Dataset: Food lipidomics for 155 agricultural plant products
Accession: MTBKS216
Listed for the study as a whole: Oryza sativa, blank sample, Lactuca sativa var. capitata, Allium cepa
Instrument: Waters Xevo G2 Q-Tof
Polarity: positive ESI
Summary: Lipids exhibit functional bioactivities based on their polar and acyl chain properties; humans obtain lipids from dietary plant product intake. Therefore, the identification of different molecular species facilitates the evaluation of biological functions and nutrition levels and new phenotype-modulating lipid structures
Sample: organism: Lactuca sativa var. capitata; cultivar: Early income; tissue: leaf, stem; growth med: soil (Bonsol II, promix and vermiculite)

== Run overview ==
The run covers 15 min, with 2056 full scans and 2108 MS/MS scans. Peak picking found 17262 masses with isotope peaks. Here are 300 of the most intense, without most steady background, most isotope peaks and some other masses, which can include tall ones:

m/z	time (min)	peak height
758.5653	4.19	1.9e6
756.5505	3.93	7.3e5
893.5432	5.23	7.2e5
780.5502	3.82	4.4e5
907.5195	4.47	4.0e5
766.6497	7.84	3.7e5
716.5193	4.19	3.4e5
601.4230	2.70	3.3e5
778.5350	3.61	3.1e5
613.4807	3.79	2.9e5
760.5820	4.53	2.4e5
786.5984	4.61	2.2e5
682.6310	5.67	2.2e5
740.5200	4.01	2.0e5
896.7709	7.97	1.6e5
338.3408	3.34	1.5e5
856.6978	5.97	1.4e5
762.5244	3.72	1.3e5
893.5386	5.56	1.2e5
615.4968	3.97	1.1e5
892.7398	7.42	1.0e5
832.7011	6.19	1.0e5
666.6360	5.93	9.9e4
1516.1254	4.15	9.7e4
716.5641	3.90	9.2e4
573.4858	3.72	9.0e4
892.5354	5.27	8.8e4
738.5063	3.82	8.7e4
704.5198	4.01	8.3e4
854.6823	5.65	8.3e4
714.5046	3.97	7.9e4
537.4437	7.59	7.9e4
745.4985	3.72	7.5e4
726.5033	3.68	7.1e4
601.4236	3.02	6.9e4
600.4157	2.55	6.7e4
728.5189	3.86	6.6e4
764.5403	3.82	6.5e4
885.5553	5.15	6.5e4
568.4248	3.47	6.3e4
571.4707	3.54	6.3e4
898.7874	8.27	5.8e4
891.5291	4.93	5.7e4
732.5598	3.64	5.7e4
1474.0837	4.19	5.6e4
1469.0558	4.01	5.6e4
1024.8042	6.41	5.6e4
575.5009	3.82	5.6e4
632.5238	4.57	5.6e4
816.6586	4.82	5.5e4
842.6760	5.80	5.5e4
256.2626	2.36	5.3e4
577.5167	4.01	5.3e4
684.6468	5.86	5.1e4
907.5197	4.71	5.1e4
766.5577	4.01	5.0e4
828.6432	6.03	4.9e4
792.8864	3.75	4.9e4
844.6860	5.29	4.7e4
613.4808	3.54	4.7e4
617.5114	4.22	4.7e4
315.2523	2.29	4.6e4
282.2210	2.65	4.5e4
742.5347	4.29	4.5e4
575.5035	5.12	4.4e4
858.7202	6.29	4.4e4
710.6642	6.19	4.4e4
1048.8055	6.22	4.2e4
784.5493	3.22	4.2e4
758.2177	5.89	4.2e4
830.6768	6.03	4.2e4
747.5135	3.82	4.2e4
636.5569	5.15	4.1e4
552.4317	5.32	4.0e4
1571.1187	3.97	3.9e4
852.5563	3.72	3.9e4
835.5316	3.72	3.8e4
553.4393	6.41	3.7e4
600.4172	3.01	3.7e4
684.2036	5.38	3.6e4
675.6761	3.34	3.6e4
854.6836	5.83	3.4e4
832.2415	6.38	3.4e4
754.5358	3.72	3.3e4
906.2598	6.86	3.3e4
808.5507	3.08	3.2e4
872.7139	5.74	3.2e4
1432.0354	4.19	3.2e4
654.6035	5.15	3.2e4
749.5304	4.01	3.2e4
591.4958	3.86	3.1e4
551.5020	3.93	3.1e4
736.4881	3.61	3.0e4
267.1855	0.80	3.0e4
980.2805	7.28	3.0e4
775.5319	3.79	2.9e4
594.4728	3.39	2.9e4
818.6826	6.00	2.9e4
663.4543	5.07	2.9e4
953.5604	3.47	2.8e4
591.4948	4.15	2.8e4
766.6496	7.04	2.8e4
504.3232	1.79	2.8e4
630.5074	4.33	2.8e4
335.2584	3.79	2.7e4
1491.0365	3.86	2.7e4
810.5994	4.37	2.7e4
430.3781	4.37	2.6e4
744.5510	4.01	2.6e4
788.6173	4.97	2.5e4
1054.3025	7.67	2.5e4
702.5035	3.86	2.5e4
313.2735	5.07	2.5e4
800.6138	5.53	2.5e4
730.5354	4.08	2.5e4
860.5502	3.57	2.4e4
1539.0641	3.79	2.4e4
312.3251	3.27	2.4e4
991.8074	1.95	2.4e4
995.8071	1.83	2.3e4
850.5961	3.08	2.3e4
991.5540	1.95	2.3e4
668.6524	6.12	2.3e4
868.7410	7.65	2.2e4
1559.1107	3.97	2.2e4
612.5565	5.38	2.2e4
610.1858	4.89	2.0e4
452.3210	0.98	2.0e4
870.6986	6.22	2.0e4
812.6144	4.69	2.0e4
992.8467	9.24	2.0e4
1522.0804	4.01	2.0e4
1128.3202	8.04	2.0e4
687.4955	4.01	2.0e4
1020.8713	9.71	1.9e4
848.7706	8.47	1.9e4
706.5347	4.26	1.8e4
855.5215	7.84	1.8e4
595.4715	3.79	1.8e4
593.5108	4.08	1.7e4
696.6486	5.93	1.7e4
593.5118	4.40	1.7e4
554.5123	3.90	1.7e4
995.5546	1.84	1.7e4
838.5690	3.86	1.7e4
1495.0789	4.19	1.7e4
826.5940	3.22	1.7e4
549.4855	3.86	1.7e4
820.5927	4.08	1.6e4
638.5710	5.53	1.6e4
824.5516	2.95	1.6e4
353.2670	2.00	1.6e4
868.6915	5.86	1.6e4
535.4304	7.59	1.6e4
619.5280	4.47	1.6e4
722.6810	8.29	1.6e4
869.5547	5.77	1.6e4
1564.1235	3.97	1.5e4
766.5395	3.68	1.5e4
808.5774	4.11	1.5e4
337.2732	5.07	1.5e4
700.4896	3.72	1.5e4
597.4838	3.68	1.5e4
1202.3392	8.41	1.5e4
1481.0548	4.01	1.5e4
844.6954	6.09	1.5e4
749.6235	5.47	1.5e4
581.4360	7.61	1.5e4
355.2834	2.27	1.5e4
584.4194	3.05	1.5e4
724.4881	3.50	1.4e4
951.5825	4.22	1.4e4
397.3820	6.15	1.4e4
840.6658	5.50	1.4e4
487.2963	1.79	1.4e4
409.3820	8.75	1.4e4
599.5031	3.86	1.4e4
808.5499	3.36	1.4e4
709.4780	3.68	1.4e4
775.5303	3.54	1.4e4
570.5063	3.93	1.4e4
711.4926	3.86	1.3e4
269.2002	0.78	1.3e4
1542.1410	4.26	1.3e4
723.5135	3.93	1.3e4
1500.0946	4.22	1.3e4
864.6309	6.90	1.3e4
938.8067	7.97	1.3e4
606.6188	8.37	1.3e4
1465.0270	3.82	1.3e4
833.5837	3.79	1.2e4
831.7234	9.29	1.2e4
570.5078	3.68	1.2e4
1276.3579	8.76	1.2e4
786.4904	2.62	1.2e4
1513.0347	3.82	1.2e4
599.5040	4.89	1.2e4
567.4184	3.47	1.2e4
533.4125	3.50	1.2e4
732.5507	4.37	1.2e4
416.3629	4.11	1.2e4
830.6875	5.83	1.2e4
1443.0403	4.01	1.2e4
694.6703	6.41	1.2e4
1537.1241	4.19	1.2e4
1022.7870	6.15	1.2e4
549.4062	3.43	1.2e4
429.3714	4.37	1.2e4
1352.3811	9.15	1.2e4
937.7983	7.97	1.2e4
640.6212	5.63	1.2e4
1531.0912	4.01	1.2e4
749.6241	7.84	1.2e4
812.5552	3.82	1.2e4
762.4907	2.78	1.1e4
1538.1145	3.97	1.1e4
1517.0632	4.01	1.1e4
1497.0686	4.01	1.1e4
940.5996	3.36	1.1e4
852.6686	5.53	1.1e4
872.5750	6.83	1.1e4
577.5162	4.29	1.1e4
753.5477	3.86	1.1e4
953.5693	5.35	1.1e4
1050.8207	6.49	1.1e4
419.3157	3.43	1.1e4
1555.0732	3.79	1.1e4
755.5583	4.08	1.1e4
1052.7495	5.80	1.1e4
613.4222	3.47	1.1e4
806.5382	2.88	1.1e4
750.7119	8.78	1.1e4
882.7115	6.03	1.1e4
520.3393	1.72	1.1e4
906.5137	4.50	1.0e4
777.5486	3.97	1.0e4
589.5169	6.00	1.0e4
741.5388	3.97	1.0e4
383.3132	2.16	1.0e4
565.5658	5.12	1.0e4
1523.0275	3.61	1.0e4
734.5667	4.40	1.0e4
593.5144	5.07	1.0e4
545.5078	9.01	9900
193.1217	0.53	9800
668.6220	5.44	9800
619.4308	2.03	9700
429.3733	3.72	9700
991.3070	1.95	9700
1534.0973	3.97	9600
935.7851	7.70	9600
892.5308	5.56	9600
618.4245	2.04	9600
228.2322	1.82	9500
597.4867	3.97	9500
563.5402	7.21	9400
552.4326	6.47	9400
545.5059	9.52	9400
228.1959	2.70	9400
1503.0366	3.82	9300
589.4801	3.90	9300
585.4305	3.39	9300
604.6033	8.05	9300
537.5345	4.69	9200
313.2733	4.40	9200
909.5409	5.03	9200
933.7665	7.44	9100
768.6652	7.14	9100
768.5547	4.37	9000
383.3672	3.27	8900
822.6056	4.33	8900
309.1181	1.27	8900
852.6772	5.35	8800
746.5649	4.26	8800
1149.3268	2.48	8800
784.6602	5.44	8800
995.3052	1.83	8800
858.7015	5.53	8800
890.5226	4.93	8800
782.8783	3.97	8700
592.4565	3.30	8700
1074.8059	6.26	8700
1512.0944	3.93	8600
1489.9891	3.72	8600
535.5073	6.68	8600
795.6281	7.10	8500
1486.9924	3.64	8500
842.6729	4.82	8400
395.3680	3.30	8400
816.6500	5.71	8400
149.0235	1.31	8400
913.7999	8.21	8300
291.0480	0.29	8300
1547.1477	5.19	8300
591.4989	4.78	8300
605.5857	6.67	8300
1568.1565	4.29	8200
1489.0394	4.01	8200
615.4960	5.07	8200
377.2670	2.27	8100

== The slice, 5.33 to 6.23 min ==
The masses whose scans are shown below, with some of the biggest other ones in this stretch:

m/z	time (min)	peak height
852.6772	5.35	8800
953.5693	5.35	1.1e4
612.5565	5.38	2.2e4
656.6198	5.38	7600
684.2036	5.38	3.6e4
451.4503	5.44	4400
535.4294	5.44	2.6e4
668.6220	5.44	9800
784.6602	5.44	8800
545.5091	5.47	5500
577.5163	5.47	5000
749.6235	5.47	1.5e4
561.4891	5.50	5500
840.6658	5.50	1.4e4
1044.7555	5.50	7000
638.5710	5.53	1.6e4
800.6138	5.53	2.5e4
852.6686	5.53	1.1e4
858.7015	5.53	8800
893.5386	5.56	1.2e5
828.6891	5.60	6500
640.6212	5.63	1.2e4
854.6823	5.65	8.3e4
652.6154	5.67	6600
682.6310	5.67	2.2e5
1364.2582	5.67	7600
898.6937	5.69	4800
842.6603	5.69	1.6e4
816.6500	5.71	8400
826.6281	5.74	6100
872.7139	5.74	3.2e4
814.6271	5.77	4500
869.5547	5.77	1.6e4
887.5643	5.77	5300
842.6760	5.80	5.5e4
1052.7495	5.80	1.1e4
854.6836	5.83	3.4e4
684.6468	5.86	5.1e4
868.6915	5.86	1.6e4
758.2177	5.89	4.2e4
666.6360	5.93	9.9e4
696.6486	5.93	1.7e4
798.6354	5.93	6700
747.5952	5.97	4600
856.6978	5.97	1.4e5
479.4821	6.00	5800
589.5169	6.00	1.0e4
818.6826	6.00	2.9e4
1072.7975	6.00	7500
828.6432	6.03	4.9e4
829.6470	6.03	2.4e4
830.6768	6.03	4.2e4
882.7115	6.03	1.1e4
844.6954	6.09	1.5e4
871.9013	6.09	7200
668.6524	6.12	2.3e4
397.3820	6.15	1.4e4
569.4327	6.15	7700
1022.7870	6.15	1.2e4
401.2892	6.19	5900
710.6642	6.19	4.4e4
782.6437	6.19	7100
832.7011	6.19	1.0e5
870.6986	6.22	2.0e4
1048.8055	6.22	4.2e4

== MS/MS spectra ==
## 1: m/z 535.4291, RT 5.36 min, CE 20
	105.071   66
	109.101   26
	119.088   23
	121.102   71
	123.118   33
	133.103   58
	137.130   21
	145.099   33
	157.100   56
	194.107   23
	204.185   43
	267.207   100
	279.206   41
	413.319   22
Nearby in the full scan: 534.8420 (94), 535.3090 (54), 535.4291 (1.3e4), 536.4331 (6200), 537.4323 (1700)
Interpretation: Ion formula probably C40H55+. A better scan would help confirm this. Confidence 0.81.
Annotated peaks:
- 413.319 = C31H41+
- 157.100 = C12H13+
- 133.103 = C10H13+
- 123.118 = C9H15+
- 121.102 = C9H13+
- 109.101 = C8H13+
- 105.071 = C8H9+

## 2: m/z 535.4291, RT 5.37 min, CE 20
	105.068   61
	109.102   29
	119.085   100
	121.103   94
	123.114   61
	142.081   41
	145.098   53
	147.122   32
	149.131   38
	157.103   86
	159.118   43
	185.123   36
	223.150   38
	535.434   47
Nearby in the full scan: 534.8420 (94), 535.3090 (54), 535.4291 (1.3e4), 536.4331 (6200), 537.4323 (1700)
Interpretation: Ion formula probably C40H55+. A better scan would help confirm this.

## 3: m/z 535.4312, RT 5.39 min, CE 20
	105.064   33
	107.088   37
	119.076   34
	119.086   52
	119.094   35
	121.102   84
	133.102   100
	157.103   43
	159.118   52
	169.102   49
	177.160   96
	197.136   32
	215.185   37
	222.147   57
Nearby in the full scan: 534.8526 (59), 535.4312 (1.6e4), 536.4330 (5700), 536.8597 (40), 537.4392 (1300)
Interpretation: Ion formula probably C40H55+. A better scan would help confirm this. Much of the strong signal is not assigned to this ion.

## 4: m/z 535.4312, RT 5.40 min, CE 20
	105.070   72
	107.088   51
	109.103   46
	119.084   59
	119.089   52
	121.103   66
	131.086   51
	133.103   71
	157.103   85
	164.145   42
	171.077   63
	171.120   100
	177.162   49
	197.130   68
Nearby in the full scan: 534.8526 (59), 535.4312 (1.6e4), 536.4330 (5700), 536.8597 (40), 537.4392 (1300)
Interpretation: Ion formula probably C40H55+. A better scan would help confirm this. Much of the strong signal is not assigned to this ion.

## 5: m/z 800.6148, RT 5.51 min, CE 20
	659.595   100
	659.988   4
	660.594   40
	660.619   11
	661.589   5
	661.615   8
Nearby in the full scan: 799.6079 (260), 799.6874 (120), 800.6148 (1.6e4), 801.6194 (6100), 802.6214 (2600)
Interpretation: Fragments are those of a phosphatidylethanolamine. Mass fits PE 40:2, C45H86NO8P, as [M+H]+. Sum composition; the individual chains are not resolved.
Annotated peaks:
- 661.615 = C43H81O4+
- 661.589 = C39H82O5P+
- 660.594 = C42H78NO4+
- 659.595 = C43H79O4+

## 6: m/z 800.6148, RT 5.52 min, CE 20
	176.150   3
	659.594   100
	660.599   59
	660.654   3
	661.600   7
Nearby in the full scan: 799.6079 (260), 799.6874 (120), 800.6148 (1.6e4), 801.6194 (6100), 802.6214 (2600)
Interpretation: phosphatidylethanolamine; PE 40:2; C45H86NO8P; [M+H]+.
Annotated peaks:
- 659.594 = C43H79O4+

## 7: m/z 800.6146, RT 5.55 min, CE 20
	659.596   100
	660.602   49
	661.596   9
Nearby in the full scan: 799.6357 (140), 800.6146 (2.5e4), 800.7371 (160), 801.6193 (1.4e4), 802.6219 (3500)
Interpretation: [M+H]+ of PE 40:2, C45H86NO8P (rule-based lipid annotation).
Annotated peaks:
- 659.596 = C43H79O4+

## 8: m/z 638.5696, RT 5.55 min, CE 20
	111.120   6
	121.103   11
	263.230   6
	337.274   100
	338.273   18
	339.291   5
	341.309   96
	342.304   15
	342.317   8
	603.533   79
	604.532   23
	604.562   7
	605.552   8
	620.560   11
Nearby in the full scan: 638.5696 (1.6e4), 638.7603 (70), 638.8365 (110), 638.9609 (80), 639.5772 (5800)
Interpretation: Ion formula C39H76NO5+; adduct and structure open. Confidence 1.00. Class: Glycerolipids.
Annotated peaks:
- 620.560 = C39H74NO4+
- 604.532 = C38H70NO4+
- 603.533 = C39H71O4+
- 342.317 = C24H40N+
- 342.304 = C20H40NO3+
- 339.291 = C21H39O3+
- 338.273 = C20H36NO3+
- 337.274 = C21H37O3+

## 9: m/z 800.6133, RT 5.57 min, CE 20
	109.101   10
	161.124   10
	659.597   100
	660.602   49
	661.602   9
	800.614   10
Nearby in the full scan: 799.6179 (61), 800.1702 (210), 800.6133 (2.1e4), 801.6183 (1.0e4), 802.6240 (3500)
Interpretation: PE 40:2, C45H86NO8P, [M+H]+; phosphatidylethanolamine by its class-specific fragments. Only the total of carbons and double bonds is known.
Annotated peaks:
- 800.614 = C45H87NO8P+ precursor
- 659.597 = C43H79O4+
- 109.101 = C8H13+

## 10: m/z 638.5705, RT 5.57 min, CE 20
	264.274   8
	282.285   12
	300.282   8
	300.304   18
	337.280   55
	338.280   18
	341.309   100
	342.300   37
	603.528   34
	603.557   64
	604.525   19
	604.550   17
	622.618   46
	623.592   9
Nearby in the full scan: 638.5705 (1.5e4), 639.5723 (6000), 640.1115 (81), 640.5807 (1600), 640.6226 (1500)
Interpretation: Ion formula C39H76NO5+; adduct and structure open. Confidence 0.98. Class: Glycerolipids.
Annotated peaks:
- 604.525 = C38H70NO4+
- 603.528 = C39H71O4+
- 342.300 = C20H40NO3+

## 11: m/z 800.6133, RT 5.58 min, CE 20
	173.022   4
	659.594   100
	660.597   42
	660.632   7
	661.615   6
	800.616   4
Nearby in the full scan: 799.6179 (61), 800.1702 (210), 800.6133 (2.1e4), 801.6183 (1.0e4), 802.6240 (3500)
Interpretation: PE 40:2, C45H86NO8P, [M+H]+; phosphatidylethanolamine by its class-specific fragments.
Annotated peaks:
- 800.616 = C45H87NO8P+ precursor
- 661.615 = C43H81O4+
- 660.632 = C43H82NO3+
- 659.594 = C43H79O4+

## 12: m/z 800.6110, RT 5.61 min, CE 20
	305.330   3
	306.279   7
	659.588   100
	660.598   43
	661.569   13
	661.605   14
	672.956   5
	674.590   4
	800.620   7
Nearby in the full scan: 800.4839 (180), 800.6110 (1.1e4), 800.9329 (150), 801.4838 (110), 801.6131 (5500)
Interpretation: Ion formula C45H87NO8P+; adduct and structure open. Confidence 1.00. Class: Glycerophospholipids.
Annotated peaks:
- 800.620 = C45H87NO8P+ precursor
- 306.279 = C20H36NO+

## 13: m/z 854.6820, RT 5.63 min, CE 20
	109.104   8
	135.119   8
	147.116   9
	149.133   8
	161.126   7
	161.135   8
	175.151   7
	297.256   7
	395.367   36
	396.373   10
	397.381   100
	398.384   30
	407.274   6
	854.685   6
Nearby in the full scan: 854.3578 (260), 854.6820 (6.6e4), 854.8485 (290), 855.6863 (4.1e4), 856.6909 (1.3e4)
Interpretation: Ion C53H92NO7+, likely [M+NH4]+ of C53H88O7; structure open. Confidence 0.91. Class: Steroids and steroid derivatives.
Annotated peaks:
- 854.685 = C53H92NO7+ precursor
- 407.274 = C31H35+
- 397.381 = C29H49+
- 395.367 = C29H47+
- 297.256 = C22H33+
- 149.133 = C11H17+
- 147.116 = C11H15+
- 135.119 = C10H15+
Structure candidates for C53H88O7 [M+NH4]+, most likely first:
- CCCCCC=CCC=CCC=CCCCCC(=O)OCC1OC(OC2CCC3(C)C(=CCC4C3CCC3(C)C(C(C)CCC(CC)C(C)C)CCC43)C2)C(O)C(O)C1O (in silico) 15%
- something else 85%

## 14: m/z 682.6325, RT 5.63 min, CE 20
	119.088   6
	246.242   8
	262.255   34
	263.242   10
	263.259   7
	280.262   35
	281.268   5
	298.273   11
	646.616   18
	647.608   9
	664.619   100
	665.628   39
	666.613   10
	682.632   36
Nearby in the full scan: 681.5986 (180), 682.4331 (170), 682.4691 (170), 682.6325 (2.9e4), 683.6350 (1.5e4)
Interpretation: Ion C42H84NO5+, likely [M+H]+ of C42H83NO5; structure open. Confidence 0.96. Class: Sphingolipids.
Annotated peaks:
- 682.632 = C42H84NO5+ precursor
- 664.619 = C42H82NO4+
- 646.616 = C42H80NO3+
- 298.273 = C18H36NO2+
- 280.262 = C18H34NO+
- 262.255 = C18H32N+
- 246.242 = C14H32NO2+

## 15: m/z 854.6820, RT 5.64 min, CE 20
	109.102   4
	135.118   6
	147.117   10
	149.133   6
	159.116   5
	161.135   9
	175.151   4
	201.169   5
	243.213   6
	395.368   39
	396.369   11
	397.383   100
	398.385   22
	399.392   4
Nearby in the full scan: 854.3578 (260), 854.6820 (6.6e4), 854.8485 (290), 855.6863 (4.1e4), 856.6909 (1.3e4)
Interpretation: Ion C53H92NO7+, likely [M+NH4]+ of C53H88O7; structure open. Confidence 0.92. Class: Steroids and steroid derivatives.
Annotated peaks:
- 397.383 = C29H49+
- 395.368 = C29H47+
- 243.213 = C18H27+
- 159.116 = C12H15+
- 149.133 = C11H17+
- 147.117 = C11H15+
- 135.118 = C10H15+
- 109.102 = C8H13+
Structure candidates for C53H88O7 [M+NH4]+, most likely first:
- CCCCCC=CCC=CCC=CCCCCC(=O)OCC1OC(OC2CCC3(C)C(=CCC4C3CCC3(C)C(C(C)CCC(CC)C(C)C)CCC43)C2)C(O)C(O)C1O (in silico) 15%
- something else 85%

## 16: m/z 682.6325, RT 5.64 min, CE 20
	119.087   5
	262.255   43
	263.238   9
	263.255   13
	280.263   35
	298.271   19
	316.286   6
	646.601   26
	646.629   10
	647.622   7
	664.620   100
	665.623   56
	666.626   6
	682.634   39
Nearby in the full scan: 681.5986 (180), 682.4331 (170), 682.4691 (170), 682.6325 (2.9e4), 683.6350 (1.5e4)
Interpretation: Ion C42H84NO5+, likely [M+H]+ of C42H83NO5; structure open. Confidence 0.96. Class: Sphingolipids.
Annotated peaks:
- 682.634 = C42H84NO5+ precursor
- 664.620 = C42H82NO4+
- 316.286 = C18H38NO3+
- 298.271 = C18H36NO2+
- 280.263 = C18H34NO+
- 263.238 = C18H31O+
- 262.255 = C18H32N+
- 119.087 = C9H11+

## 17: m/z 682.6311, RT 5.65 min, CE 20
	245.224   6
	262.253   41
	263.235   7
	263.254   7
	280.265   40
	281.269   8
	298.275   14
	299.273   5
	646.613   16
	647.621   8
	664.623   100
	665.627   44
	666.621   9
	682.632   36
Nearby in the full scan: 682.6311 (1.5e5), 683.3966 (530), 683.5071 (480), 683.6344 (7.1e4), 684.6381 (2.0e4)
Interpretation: Ion C42H84NO5+, likely [M+H]+ of C42H83NO5; structure open. Confidence 0.99. Class: Sphingolipids.
Annotated peaks:
- 682.632 = C42H84NO5+ precursor
- 664.623 = C42H82NO4+
- 646.613 = C42H80NO3+
- 299.273 = C22H35+
- 298.275 = C18H36NO2+
- 280.265 = C18H34NO+
- 263.235 = C18H31O+
- 262.253 = C18H32N+
- 245.224 = C18H29+

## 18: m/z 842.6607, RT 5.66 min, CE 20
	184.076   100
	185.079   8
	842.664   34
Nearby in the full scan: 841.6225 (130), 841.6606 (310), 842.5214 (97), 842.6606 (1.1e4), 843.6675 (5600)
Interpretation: phosphatidylcholine; PC 40:2; C48H92NO8P; [M+H]+. Sum composition; the individual chains are not resolved.
Annotated peaks:
- 842.664 = C48H93NO8P+ precursor
- 184.076 = C12H10NO+

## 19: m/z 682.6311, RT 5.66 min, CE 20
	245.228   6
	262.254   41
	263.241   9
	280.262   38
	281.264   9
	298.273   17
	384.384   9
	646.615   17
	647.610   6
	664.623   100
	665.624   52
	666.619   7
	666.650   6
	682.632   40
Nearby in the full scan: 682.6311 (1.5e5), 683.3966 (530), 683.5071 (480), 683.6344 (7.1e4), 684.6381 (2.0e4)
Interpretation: Ion C42H84NO5+, likely [M+H]+ of C42H83NO5; structure open. Confidence 0.98. Class: Sphingolipids.
Annotated peaks:
- 682.632 = C42H84NO5+ precursor
- 664.623 = C42H82NO4+
- 646.615 = C42H80NO3+
- 384.384 = C24H50NO2+
- 298.273 = C18H36NO2+
- 280.262 = C18H34NO+
- 262.254 = C18H32N+
- 245.228 = C18H29+

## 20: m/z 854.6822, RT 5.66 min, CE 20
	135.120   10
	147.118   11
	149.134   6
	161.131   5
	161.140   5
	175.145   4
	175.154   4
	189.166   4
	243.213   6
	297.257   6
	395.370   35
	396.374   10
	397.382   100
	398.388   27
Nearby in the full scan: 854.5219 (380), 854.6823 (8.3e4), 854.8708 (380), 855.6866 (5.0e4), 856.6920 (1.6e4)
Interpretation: Ion C53H92NO7+, likely [M+NH4]+ of C53H88O7; structure open. Confidence 0.91. Class: Steroids and steroid derivatives.
Annotated peaks:
- 397.382 = C29H49+
- 395.370 = C29H47+
- 297.257 = C22H33+
- 243.213 = C18H27+
- 189.166 = C14H21+
- 161.131 = C12H17+
- 149.134 = C11H17+
- 147.118 = C11H15+
Structure candidates for C53H88O7 [M+NH4]+, most likely first:
- CCCCCC=CCC=CCC=CCCCCC(=O)OCC1OC(OC2CCC3(C)C(=CCC4C3CCC3(C)C(C(C)CCC(CC)C(C)C)CCC43)C2)C(O)C(O)C1O (in silico) 15%
- something else 85%

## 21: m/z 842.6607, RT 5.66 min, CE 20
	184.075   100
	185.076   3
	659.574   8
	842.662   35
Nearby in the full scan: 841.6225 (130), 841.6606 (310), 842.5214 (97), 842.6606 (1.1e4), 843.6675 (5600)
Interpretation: Lipid: PC 40:2 (C48H92NO8P, [M+H]+).

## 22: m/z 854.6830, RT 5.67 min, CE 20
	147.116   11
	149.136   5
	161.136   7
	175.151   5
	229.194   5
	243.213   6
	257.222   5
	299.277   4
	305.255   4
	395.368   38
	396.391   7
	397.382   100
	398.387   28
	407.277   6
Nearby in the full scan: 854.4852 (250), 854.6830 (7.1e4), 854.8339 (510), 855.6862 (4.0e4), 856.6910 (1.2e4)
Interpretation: Ion C53H92NO7+, likely [M+NH4]+ of C53H88O7; structure open. Confidence 0.92. Class: Steroids and steroid derivatives.
Annotated peaks:
- 397.382 = C29H49+
- 395.368 = C29H47+
- 243.213 = C18H27+
- 229.194 = C17H25+
- 147.116 = C11H15+
Structure candidates for C53H88O7 [M+NH4]+, most likely first:
- CCCCCC=CCC=CCC=CCCCCC(=O)OCC1OC(OC2CCC3(C)C(=CCC4C3CCC3(C)C(C(C)CCC(CC)C(C)C)CCC43)C2)C(O)C(O)C1O (in silico) 15%
- something else 85%

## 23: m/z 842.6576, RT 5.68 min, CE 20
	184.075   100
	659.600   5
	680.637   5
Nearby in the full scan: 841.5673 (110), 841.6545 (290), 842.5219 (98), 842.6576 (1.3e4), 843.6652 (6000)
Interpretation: Ion C48H93NO8P+, likely [M+H]+ of C48H92NO8P; structure open. Confidence 0.99. Class: Glycerophospholipids.
Annotated peaks:
- 680.637 = C46H82NO2+
- 659.600 = C43H79O4+

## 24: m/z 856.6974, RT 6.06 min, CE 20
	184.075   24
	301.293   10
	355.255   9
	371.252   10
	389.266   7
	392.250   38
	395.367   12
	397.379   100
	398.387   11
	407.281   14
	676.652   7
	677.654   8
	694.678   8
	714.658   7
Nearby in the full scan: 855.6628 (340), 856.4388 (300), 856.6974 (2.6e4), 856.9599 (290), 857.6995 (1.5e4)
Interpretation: Ion formula probably C53H94NO7+. Confidence 0.75. Class: Steroids and steroid derivatives.
Annotated peaks:
- 677.654 = C48H85O+
- 407.281 = C24H39O5+
- 397.379 = C29H49+
- 395.367 = C29H47+
- 389.266 = C24H37O4+

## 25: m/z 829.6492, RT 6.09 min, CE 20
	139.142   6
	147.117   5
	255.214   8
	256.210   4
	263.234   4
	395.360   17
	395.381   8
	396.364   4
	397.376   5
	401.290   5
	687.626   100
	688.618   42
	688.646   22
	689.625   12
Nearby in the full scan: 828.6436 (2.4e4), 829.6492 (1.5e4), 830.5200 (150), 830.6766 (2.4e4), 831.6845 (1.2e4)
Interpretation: Ion formula probably C47H91NO8P+. Confidence 0.89. Class: Glycerophospholipids. The selected precursor is its M+1 isotope peak.

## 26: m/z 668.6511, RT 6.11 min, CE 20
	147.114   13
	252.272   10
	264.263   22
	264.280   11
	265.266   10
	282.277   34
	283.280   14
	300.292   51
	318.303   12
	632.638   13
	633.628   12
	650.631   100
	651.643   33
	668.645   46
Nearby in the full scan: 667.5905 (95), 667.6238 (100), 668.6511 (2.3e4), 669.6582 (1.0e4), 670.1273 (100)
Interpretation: Ion formula C42H86NO4+; adduct and structure open. A better scan would help confirm this.

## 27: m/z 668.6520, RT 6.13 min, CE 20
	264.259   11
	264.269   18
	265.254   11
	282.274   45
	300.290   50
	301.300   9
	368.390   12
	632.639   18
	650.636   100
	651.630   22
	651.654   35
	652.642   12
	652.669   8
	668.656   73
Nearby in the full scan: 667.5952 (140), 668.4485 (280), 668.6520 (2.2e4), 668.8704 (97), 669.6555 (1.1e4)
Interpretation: Ion formula C42H86NO4+; adduct and structure open. Confidence 1.00. Class: Sphingolipids.
Annotated peaks:
- 668.656 = C42H86NO4+ precursor
- 651.630 = C42H83O4+
- 632.639 = C42H82NO2+
- 368.390 = C24H50NO+
- 300.290 = C18H38NO2+
- 265.254 = C18H33O+
- 264.269 = C18H34N+

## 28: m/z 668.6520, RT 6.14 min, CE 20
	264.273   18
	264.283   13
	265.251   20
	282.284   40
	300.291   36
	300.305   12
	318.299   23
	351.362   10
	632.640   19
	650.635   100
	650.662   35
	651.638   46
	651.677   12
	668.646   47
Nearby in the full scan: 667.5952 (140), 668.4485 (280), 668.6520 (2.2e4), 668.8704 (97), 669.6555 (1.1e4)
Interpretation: Ion formula probably C42H86NO4+.

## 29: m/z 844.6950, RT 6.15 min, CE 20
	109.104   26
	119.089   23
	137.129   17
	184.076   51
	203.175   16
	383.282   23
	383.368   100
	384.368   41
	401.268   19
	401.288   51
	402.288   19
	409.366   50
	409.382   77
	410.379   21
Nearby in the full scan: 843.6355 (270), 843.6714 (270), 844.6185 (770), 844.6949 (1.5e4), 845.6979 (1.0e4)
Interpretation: Unknown.

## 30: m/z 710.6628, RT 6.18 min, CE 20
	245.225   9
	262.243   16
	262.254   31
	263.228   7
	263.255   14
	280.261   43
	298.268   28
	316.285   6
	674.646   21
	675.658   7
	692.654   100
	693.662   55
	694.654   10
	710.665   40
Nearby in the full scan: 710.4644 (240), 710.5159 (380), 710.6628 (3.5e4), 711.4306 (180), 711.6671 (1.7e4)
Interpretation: Ion C44H88NO5+, likely [M+H]+ of C44H87NO5; structure open. Confidence 0.96. Class: Sphingolipids.
Annotated peaks:
- 710.665 = C44H88NO5+ precursor
- 692.654 = C44H86NO4+
- 674.646 = C44H84NO3+
- 316.285 = C18H38NO3+
- 280.261 = C18H34NO+
- 262.254 = C18H32N+
- 245.225 = C18H29+

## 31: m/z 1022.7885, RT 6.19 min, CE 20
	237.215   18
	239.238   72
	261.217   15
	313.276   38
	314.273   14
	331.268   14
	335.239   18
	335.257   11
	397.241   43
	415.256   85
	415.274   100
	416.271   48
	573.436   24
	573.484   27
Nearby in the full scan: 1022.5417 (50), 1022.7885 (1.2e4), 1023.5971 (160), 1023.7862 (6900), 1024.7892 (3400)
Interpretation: Ion formula C59H108NO12+; adduct and structure open. Confidence 0.95. Class: Organooxygen compounds. A better scan would help confirm this.
Annotated peaks:
- 573.484 = C37H65O4+
- 573.436 = C32H61O8+
- 415.256 = C18H39O10+
- 335.257 = C21H35O3+
- 335.239 = C24H31O+
- 239.238 = C16H31O+

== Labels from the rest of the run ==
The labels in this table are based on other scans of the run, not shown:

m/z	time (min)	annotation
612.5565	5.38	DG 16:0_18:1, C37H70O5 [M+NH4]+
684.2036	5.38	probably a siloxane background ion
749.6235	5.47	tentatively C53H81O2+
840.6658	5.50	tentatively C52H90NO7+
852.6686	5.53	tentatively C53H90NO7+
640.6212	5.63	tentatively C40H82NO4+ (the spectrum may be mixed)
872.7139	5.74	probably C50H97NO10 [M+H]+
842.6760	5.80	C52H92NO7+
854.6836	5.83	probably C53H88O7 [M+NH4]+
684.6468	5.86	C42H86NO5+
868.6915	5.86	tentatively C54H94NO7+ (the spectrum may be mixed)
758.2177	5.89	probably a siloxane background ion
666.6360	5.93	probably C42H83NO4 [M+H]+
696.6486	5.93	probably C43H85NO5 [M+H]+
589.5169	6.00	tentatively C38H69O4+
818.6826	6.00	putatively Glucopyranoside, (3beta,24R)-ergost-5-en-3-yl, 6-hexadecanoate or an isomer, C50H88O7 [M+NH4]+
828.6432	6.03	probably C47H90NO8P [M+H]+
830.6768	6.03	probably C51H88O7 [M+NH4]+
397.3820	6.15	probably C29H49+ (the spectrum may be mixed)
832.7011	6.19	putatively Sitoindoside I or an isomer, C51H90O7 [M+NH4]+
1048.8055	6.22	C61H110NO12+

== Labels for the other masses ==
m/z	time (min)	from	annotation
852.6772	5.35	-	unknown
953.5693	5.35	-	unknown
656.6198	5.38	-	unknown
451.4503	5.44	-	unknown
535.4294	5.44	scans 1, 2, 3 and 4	tentatively C40H55+
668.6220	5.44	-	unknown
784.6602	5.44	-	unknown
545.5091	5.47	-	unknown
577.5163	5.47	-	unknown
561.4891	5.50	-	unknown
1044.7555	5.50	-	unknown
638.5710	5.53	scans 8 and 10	C39H76NO5+
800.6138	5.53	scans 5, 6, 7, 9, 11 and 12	PE 40:2, C45H86NO8P [M+H]+
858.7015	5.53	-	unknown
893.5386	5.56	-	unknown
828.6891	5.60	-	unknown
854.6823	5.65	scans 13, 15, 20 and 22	probably C53H88O7 [M+NH4]+
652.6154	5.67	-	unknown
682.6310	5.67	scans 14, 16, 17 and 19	probably C42H83NO5 [M+H]+
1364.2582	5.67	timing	probably [2M+H]+ of the molecule that gives 682.6310 (C42H83NO5)
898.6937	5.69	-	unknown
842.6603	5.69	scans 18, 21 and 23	PC 40:2, C48H92NO8P [M+H]+
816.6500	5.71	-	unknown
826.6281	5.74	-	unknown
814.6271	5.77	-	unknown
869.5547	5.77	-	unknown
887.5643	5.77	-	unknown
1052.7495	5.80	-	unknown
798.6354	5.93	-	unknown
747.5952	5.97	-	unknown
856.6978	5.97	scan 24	tentatively C53H94NO7+
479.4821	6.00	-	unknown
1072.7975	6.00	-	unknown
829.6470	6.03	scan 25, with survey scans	probably an isotope peak of 828.6432
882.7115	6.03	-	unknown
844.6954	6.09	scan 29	unknown
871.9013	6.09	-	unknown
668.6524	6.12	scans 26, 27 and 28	probably C42H86NO4+
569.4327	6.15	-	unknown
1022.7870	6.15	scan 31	probably C59H108NO12+
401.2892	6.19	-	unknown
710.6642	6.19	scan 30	probably C44H87NO5 [M+H]+
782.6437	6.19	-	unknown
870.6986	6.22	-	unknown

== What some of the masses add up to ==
- At 5.67 min, 2 masses probably come from one molecule, C42H83NO5: 682.6310 [M+H]+ and 1364.2582 [2M+H]+.